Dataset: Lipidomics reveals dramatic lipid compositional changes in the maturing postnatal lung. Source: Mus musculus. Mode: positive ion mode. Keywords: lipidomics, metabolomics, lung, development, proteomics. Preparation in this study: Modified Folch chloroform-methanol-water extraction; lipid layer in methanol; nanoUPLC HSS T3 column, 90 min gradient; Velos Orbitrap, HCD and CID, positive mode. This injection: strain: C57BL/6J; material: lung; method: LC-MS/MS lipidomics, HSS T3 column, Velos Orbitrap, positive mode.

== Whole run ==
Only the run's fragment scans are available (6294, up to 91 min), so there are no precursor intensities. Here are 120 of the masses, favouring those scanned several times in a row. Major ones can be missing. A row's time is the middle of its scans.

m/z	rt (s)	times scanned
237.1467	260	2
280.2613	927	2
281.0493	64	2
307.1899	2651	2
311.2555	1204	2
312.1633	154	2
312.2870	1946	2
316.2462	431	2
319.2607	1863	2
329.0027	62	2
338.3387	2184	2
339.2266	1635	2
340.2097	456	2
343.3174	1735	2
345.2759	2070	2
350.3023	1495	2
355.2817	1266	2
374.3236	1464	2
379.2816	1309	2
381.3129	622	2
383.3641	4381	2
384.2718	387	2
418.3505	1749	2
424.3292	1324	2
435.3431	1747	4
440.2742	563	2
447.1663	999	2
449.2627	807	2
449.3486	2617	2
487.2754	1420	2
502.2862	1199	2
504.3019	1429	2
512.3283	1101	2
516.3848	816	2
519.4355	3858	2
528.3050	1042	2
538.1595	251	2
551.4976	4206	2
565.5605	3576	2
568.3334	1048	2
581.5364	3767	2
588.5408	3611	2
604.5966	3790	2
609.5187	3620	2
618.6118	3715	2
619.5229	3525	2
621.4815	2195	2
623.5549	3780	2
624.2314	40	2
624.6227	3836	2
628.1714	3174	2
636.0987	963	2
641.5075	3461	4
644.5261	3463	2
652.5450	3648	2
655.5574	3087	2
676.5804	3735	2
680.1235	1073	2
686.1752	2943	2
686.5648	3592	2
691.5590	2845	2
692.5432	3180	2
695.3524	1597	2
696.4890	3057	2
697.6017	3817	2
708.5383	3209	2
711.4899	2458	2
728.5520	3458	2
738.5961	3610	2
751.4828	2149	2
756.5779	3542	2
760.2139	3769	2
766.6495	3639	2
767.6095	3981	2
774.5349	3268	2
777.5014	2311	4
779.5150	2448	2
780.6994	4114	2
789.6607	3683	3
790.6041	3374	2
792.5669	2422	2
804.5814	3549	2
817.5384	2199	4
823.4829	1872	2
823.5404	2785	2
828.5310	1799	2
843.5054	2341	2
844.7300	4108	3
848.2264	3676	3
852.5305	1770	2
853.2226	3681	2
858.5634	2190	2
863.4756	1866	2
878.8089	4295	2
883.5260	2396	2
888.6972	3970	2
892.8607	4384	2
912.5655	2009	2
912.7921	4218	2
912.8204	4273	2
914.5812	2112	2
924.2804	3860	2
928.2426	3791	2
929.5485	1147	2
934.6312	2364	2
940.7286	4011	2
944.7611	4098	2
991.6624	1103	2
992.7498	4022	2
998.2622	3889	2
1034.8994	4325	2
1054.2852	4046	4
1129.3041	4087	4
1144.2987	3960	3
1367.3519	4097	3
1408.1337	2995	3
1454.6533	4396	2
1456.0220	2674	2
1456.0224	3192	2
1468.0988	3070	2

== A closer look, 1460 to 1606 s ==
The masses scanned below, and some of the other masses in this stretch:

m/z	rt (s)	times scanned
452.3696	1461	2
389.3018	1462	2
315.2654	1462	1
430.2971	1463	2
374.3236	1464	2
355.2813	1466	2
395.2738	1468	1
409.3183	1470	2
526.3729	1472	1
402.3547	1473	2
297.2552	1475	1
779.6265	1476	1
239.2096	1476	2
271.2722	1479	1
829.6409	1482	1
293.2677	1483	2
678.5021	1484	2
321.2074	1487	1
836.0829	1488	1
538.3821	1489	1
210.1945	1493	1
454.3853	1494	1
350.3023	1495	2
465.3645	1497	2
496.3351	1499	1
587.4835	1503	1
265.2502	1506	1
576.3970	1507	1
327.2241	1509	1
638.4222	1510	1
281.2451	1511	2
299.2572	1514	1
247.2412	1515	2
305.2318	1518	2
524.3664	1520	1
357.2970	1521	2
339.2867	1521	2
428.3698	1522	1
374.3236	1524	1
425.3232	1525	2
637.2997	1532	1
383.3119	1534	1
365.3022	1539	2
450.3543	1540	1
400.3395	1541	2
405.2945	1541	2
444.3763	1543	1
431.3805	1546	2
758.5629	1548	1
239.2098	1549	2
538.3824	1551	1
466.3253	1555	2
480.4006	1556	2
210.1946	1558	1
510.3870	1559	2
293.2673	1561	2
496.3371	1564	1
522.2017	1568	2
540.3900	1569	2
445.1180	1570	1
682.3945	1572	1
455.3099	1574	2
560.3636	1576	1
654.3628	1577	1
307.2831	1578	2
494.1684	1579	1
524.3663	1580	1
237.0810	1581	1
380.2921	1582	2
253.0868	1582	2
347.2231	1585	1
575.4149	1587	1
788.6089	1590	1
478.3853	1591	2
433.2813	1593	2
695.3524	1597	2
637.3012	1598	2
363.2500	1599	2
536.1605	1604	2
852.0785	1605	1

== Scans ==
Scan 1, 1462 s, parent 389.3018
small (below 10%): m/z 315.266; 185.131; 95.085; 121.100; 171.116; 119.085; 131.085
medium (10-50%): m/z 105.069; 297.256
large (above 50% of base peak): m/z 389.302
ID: Composition C25H41O3+; not identified further.
Fragment ions: 389.302 C25H41O3+ (precursor); 315.266 C22H35O+ (loss of C3H6O2); 297.256 C22H33+ (loss of C3H8O3); 185.131 C14H17+; 171.116 C13H15+; 131.085 C10H11+; 121.100 C9H13+; 119.085 C9H11+; 105.069 C8H9+; 95.085 C7H11+

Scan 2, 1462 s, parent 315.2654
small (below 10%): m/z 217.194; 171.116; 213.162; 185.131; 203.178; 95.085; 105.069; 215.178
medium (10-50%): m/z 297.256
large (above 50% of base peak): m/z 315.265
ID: Composition C22H35O+; not identified further.
Fragment ions: 315.265 C22H35O+ (precursor); 297.256 C22H33+ (loss of H2O); 217.194 C16H25+ (loss of C6H10O); 215.178 C16H23+; 213.162 C16H21+; 203.178 C15H23+; 185.131 C14H17+; 171.116 C13H15+; 105.069 C8H9+; 95.085 C7H11+

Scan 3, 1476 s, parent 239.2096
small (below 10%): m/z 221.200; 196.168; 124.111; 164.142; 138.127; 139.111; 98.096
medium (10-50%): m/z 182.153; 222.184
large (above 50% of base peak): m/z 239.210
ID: Ion C14H27N2O+, likely [M+H]+ of C14H26N2O; structure open.
Fragment ions: 239.210 C14H27N2O+ (precursor); 222.184 C14H24NO+ (loss of NH3); 221.200 C14H25N2+ (loss of H2O); 196.168 C12H22NO+ (loss of C2H5N); 182.153 C11H20NO+ (loss of C3H7N); 164.142 C11H18N+ (loss of C3H9NO); 139.111 C9H15O+; 138.127 C9H16N+; 124.111 C8H14N+; 98.096 C6H12N+

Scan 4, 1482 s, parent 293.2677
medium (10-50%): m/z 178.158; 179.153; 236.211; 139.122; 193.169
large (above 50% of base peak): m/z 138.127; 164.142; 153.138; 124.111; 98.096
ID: Ion C17H33N4+, likely [M+H]+ of C17H32N4; structure open.
Fragment ions: 236.211 C14H26N3+ (loss of C3H7N); 193.169 C12H21N2+; 179.153 C11H19N2+; 178.158 C12H20N+; 164.142 C11H18N+; 153.138 C9H17N2+; 139.122 C8H15N2+; 138.127 C9H16N+; 124.111 C8H14N+; 98.096 C6H12N+

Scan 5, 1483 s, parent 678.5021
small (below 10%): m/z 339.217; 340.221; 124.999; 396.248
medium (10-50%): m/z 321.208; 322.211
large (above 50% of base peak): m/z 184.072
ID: [M+H]+ of PC 28:0, C36H72NO8P (rule-based lipid annotation).
Fragment ions: 322.211 C15H33NO4P+; 321.208 C22H27NO+•; 184.072 C5H15NO4P+

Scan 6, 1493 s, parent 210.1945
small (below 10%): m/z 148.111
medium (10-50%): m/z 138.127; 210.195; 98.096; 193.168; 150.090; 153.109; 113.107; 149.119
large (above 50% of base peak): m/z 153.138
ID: Ion C12H24N3+, likely [M+H]+ of C12H23N3; structure open.
Fragment ions: 210.195 C12H24N3+ (precursor); 193.168 C12H21N2+ (loss of NH3); 153.138 C9H17N2+ (loss of C3H7N); 149.119 C10H15N+•; 138.127 C9H16N+ (loss of C3H8N2); 113.107 C6H13N2+ (loss of C6H11N); 98.096 C6H12N+

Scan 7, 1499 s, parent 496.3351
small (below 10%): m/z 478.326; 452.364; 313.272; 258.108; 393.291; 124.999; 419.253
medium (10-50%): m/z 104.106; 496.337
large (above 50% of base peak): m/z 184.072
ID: Fragments are those of a lysophosphatidylcholine. Mass fits LPC 16:0, C24H50NO7P, as [M+H]+. The spectrum gives chain length, not branching or attachment site.
Fragment ions: 496.337 C24H51NO7P+ (precursor); 478.326 C24H49NO6P+ (loss of H2O); 184.072 C5H15NO4P+; 104.106 C5H14NO+

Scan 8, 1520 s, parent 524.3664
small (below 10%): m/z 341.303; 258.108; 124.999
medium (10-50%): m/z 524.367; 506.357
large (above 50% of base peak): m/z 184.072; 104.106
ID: Level 3: LPC 18:0 | C26H54NO7P | [M+H]+.
Fragment ions: 524.367 C26H55NO7P+ (precursor); 506.357 C26H53NO6P+ (loss of H2O); 184.072 C5H15NO4P+; 104.106 C5H14NO+

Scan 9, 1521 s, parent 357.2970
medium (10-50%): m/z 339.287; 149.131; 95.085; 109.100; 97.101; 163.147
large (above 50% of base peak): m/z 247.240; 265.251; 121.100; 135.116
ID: MG 18:1, C21H40O4, [M+H]+ (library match). The chain is known only by its carbons and double bonds.
Fragment ions: 339.287 C21H39O3+ (loss of H2O); 265.251 C18H33O+ (loss of C3H8O3); 247.240 C18H31+; 163.147 C12H19+; 149.131 C11H17+; 135.116 C10H15+; 121.100 C9H13+; 109.100 C8H13+; 97.101 C7H13+; 95.085 C7H11+

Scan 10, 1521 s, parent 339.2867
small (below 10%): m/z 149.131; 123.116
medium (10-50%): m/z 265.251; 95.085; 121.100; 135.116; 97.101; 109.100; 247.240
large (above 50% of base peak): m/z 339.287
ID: Composition C21H39O3+; not identified further.
Fragment ions: 339.287 C21H39O3+ (precursor); 265.251 C18H33O+ (loss of C3H6O2); 247.240 C18H31+ (loss of C3H8O3); 149.131 C11H17+; 135.116 C10H15+; 123.116 C9H15+; 121.100 C9H13+; 109.100 C8H13+; 97.101 C7H13+; 95.085 C7H11+

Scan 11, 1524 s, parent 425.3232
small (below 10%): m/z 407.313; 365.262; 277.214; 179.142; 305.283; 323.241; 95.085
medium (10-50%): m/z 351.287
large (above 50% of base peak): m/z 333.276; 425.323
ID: Ion C25H45O5+, likely [M+H]+ of C25H44O5; structure open.
Chance of each structure for C25H44O5 [M+H]+: 16% CCCCCc1oc(CCCCCCCCCCC(=O)OCC(O)CO)c(C)c1C (in silico); 5% CCCCCc1oc(CCCCCCCCCCC(=O)OC(CO)CO)c(C)c1C (in silico); 79% other
Fragment ions: 425.323 C25H45O5+ (precursor); 407.313 C25H43O4+ (loss of H2O); 351.287 C22H39O3+ (loss of C3H6O2); 333.276 C22H37O2+ (loss of C3H8O3)

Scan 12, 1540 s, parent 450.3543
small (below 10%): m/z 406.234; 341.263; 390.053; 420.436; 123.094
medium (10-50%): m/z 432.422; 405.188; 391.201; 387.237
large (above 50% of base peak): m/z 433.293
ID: Best ion formula, uncertain: C27H48NO4+. Some main peaks are unassigned, so the spectrum may be mixed.

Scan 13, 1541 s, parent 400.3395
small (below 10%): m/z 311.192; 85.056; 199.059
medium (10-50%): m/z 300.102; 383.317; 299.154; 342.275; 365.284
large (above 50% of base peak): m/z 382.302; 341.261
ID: Best ion formula, uncertain: C23H46NO4+. Some main peaks are unassigned, so the spectrum may be mixed.

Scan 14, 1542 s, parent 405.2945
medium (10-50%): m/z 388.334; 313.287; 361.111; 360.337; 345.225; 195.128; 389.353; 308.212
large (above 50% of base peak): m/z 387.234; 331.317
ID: Composition C23H42NaO4+; not identified further. This ion alone may not settle the call. Some main peaks are unassigned, so the spectrum may be mixed.

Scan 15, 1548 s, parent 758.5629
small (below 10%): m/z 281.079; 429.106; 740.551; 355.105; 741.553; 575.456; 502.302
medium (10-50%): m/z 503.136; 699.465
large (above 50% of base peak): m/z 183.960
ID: Best ion formula, uncertain: C42H81NO8P+. Some main peaks are unassigned, so the spectrum may be mixed.

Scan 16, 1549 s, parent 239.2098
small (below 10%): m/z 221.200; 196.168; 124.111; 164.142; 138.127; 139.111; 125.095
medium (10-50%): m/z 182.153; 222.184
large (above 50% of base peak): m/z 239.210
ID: Ion C14H27N2O+, likely [M+H]+ of C14H26N2O; structure open.
Fragment ions: 239.210 C14H27N2O+ (precursor); 222.184 C14H24NO+ (loss of NH3); 221.200 C14H25N2+ (loss of H2O); 196.168 C12H22NO+ (loss of C2H5N); 182.153 C11H20NO+ (loss of C3H7N); 164.142 C11H18N+ (loss of C3H9NO); 139.111 C9H15O+; 138.127 C9H16N+; 125.095 C8H13O+; 124.111 C8H14N+

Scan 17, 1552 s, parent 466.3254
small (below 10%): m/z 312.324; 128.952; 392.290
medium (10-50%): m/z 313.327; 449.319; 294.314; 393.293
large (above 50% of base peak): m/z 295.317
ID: Composition C23H49NO6P+; not identified further. This scan alone may not settle the call. Some main peaks are unassigned, so the spectrum may be mixed.

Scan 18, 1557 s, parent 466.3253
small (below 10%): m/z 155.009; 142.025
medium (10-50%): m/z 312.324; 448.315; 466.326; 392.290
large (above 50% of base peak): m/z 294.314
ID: Ion C23H49NO6P+, likely [M+H]+ of C23H48NO6P; structure open.
Fragment ions: 466.326 C23H49NO6P+ (precursor); 448.315 C23H47NO5P+ (loss of H2O); 392.290 C20H43NO4P+ (loss of C3H6O2); 312.324 C20H42NO+; 294.314 C20H40N+

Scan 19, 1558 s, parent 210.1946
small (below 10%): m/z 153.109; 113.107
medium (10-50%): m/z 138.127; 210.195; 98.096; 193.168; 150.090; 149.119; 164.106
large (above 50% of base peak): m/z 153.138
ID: Ion C12H24N3+, likely [M+H]+ of C12H23N3; structure open.
Fragment ions: 210.195 C12H24N3+ (precursor); 193.168 C12H21N2+ (loss of NH3); 153.138 C9H17N2+ (loss of C3H7N); 149.119 C10H15N+•; 138.127 C9H16N+ (loss of C3H8N2); 113.107 C6H13N2+ (loss of C6H11N); 98.096 C6H12N+

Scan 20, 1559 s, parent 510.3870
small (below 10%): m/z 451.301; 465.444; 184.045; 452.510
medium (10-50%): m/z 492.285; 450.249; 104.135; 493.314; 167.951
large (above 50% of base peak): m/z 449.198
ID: Best ion formula, uncertain: C26H57NO6P+. Some main peaks are unassigned, so the spectrum may be mixed.

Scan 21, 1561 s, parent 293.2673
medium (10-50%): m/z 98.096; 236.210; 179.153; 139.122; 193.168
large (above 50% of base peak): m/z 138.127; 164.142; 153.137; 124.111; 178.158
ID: Ion C17H33N4+, likely [M+H]+ of C17H32N4; structure open.
Fragment ions: 236.210 C14H26N3+ (loss of C3H7N); 193.168 C12H21N2+; 179.153 C11H19N2+; 178.158 C12H20N+; 164.142 C11H18N+; 153.137 C9H17N2+; 139.122 C8H15N2+; 138.127 C9H16N+; 124.111 C8H14N+; 98.096 C6H12N+

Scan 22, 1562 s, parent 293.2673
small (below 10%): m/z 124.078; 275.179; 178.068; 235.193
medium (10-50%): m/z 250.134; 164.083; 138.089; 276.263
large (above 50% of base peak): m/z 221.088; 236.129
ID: Composition C17H33N4+; not identified further. This scan alone may not settle the call. Some main peaks are unassigned, so the spectrum may be mixed.

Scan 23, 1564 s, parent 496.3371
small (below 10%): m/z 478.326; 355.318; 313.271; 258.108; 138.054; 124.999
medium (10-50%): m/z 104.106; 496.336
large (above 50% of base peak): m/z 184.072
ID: [M+H]+ of LPC 16:0, C24H50NO7P (rule-based lipid annotation).
Fragment ions: 496.336 C24H51NO7P+ (precursor); 478.326 C24H49NO6P+ (loss of H2O); 184.072 C5H15NO4P+; 104.106 C5H14NO+

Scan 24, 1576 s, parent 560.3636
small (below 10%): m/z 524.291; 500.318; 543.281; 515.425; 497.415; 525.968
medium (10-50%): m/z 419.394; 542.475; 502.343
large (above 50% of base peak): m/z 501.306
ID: Composition C27H56NNaO7P+; not identified further. This scan alone may not settle the call. Some main peaks are unassigned, so the spectrum may be mixed.

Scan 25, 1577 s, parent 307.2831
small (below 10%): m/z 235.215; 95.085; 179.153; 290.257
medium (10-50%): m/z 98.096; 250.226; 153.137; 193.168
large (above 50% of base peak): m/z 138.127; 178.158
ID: Ion C18H35N4+, likely [M+H]+ of C18H34N4; structure open.
Chance of each structure for C18H34N4 [M+H]+: 22% CC1(C)CC(=NN=C2CC(C)(C)NC(C)(C)C2)CC(C)(C)N1; 9% CCC1CC(=NN=C2CC(C)(C)NC(C)(C)C2)CC(C)(C)N1; 69% other
Fragment ions: 290.257 C18H32N3+ (loss of NH3); 250.226 C15H28N3+ (loss of C3H7N); 235.215 C15H27N2+ (loss of C3H8N2); 193.168 C12H21N2+; 179.153 C11H19N2+; 178.158 C12H20N+; 153.137 C9H17N2+; 138.127 C9H16N+; 98.096 C6H12N+; 95.085 C7H11+

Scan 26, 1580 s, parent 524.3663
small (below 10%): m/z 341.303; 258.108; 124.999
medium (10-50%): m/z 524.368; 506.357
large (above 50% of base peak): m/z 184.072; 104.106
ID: Lipid: LPC 18:0 (C26H54NO7P, [M+H]+). The spectrum gives chain length, not branching or attachment site.
Fragment ions: 524.368 C26H55NO7P+ (precursor); 506.357 C26H53NO6P+ (loss of H2O); 184.072 C5H15NO4P+; 104.106 C5H14NO+

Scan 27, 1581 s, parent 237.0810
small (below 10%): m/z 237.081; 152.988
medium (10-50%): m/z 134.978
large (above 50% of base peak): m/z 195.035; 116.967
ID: Reads as inorganic or metal-containing ion.

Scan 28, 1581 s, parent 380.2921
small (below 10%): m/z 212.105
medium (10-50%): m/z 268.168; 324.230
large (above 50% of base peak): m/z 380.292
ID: Ion C26H38NO+, likely [M+H]+ of C26H37NO; structure open.
Chance of each structure for C26H37NO [M+H]+: 22% 2-phenyl-N-(2,4,6-tritert-butylphenyl)acetamide, CC(C)(C)c1cc(C(C)(C)C)c(NC(=O)Cc2ccccc2)c(C(C)(C)C)c1; 4% Cc1ccc(C(=O)Nc2c(C(C)(C)C)cc(C(C)(C)C)cc2C(C)(C)C)cc1 (in silico); 74% other
Fragment ions: 380.292 C26H38NO+ (precursor); 324.230 C22H30NO+ (loss of C4H8); 268.168 C18H22NO+; 212.105 C14H14NO+

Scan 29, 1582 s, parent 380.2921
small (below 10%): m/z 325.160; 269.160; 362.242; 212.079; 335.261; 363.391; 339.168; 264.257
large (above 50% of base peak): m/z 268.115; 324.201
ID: Composition C26H38NO+; not identified further. This scan alone may not settle the call. Some main peaks are unassigned, so the spectrum may be mixed.

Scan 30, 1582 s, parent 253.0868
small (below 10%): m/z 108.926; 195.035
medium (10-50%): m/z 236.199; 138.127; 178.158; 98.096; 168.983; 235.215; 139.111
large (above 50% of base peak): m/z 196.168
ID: Small ions: 139.111 C9H15O+.

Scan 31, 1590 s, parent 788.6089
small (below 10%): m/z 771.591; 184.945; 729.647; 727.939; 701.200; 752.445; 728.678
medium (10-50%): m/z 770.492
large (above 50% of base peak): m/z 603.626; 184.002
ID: Best ion formula, uncertain: C44H87NO8P+.

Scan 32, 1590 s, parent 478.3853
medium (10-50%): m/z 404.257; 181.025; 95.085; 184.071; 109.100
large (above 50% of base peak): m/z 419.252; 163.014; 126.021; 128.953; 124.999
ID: Small ions: 109.100 C8H13+, 95.085 C7H11+.

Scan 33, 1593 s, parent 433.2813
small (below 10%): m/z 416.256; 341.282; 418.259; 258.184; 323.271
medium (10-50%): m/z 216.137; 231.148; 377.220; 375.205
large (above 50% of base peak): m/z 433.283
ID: [M+H]+ of C28H36N2O2, probably CCOc1ccc2c(c1)C(C)=CC(C)(C)N2c1cc(OCC)cc2c1NC(C)(C)C=C2C.
Chance of each structure for C28H36N2O2 [M+H]+: 75% CCOc1ccc2c(c1)C(C)=CC(C)(C)N2c1cc(OCC)cc2c1NC(C)(C)C=C2C; 4% CCOc1ccc2c(c1)C(C)=CC(C)(C)N2c1c(OCC)ccc2c1C(C)=CC(C)(C)N2; 21% other
Fragment ions: 433.283 C28H37N2O2+ (precursor); 418.259 C27H34N2O2+•; 416.256 C28H34NO2+ (loss of NH3); 377.220 C24H29N2O2+ (loss of C4H8); 375.205 C24H27N2O2+ (loss of C4H10); 323.271 C24H35+; 258.184 C17H24NO+; 231.148 C14H19N2O+; 216.137 C14H18NO+

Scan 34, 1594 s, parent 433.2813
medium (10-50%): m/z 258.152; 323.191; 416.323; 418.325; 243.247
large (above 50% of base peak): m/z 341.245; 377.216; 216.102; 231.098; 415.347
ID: Composition C28H37N2O2+; not identified further. This scan alone may not settle the call. Some main peaks are unassigned, so the spectrum may be mixed.

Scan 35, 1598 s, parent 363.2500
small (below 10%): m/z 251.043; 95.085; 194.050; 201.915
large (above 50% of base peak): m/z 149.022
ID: Ion C22H35O4+, likely [M+H]+ of C22H34O4; structure open.
Chance of each structure for C22H34O4 [M+H]+: 9% Diheptyl phthalate, CCCCCCCOC(=O)c1ccccc1C(=O)OCCCCCCC; 5% 2-tetradecoxycarbonylbenzoic acid, CCCCCCCCCCCCCCOC(=O)c1ccccc1C(=O)O; 4% Diisoheptyl phthalate, CC(C)CCCCOC(=O)c1ccccc1C(=O)OCCCCC(C)C; 82% other
Fragment ions: 149.022 C8H5O3+

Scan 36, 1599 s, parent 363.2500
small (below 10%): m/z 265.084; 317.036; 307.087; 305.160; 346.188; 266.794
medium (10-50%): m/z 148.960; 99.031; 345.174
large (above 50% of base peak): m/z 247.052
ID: Composition C22H35O4+; not identified further. This scan alone may not settle the call. Some main peaks are unassigned, so the spectrum may be mixed.

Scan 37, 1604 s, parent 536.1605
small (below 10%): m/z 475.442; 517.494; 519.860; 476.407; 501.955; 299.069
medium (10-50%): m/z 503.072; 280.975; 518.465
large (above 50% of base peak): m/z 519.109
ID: Reads as siloxane background ion. This scan alone may not settle the call.

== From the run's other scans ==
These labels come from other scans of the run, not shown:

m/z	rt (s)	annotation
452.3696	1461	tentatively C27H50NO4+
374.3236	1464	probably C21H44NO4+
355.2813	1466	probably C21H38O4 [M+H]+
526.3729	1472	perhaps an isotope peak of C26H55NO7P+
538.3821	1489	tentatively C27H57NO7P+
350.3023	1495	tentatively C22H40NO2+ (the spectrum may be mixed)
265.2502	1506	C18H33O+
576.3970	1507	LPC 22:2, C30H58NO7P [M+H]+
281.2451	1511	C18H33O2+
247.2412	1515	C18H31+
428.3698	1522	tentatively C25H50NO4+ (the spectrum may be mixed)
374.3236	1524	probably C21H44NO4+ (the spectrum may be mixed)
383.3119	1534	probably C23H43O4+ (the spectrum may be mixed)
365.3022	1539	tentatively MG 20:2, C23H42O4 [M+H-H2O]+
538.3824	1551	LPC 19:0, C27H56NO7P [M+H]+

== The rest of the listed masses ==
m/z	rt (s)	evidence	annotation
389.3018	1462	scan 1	C25H41O3+
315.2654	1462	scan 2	C22H35O+
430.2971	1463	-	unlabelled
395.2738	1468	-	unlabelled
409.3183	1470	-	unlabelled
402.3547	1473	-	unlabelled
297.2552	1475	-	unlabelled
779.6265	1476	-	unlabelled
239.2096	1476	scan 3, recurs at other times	probably C14H26N2O [M+H]+ (perhaps background, or a peak's tail)
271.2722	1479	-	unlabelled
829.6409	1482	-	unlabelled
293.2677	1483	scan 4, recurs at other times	probably C17H32N4 [M+H]+ (perhaps background, or a peak's tail)
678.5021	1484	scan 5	PC 28:0, C36H72NO8P [M+H]+
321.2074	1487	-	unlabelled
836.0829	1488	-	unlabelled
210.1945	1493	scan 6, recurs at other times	probably C12H23N3 [M+H]+ (perhaps background, or a peak's tail)
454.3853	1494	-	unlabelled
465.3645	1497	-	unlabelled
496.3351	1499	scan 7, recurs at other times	LPC 16:0, C24H50NO7P [M+H]+ (perhaps background, or a peak's tail)
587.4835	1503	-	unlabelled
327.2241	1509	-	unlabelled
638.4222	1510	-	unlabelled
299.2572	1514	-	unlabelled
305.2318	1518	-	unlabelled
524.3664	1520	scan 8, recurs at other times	LPC 18:0, C26H54NO7P [M+H]+ (perhaps background, or a peak's tail)
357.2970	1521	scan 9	putatively MG 18:1, C21H40O4 [M+H]+
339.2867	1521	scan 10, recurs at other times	C21H39O3+ (perhaps background, or a peak's tail)
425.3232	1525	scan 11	probably C25H44O5 [M+H]+
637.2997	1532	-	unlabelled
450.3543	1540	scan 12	tentatively C27H48NO4+ (the spectrum may be mixed)
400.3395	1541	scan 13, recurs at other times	tentatively C23H46NO4+ (the spectrum may be mixed) (perhaps background, or a peak's tail)
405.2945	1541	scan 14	probably C23H42NaO4+ (the spectrum may be mixed)
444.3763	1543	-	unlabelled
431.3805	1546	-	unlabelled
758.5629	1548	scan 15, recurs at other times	tentatively C42H81NO8P+ (the spectrum may be mixed) (perhaps background, or a peak's tail)
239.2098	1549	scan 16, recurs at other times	probably C14H26N2O [M+H]+ (perhaps background, or a peak's tail)
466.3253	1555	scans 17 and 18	probably C23H48NO6P [M+H]+
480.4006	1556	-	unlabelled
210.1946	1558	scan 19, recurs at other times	probably C12H23N3 [M+H]+ (perhaps background, or a peak's tail)
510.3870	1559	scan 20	tentatively C26H57NO6P+ (the spectrum may be mixed)
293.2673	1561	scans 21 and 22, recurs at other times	probably C17H32N4 [M+H]+ (perhaps background, or a peak's tail)
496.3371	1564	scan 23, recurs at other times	LPC 16:0, C24H50NO7P [M+H]+ (perhaps background, or a peak's tail)
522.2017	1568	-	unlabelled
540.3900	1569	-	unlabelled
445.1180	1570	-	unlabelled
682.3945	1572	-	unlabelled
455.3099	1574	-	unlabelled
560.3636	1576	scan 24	probably C27H56NNaO7P+ (the spectrum may be mixed)
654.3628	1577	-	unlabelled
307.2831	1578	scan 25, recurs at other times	probably C18H34N4 [M+H]+ (perhaps background, or a peak's tail)
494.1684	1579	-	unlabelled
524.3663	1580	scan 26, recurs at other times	LPC 18:0, C26H54NO7P [M+H]+ (perhaps background, or a peak's tail)
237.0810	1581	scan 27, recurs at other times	probably an inorganic or metal-containing ion (perhaps background, or a peak's tail)
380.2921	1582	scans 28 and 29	probably C26H37NO [M+H]+
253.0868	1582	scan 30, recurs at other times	unlabelled (perhaps background, or a peak's tail)
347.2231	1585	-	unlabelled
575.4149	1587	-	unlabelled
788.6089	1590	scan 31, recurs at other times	tentatively C44H87NO8P+ (perhaps background, or a peak's tail)
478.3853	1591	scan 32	unlabelled
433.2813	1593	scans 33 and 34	likely CCOc1ccc2c(c1)C(C)=CC(C)(C)N2c1cc(OCC)cc2c1NC(C)(C)C=C2C, C28H36N2O2 [M+H]+, usually a lab contaminant
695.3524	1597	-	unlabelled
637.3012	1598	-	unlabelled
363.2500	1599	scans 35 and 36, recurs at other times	probably C22H34O4 [M+H]+ (perhaps background, or a peak's tail)
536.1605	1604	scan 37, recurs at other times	probably a siloxane background ion (perhaps background, or a peak's tail)
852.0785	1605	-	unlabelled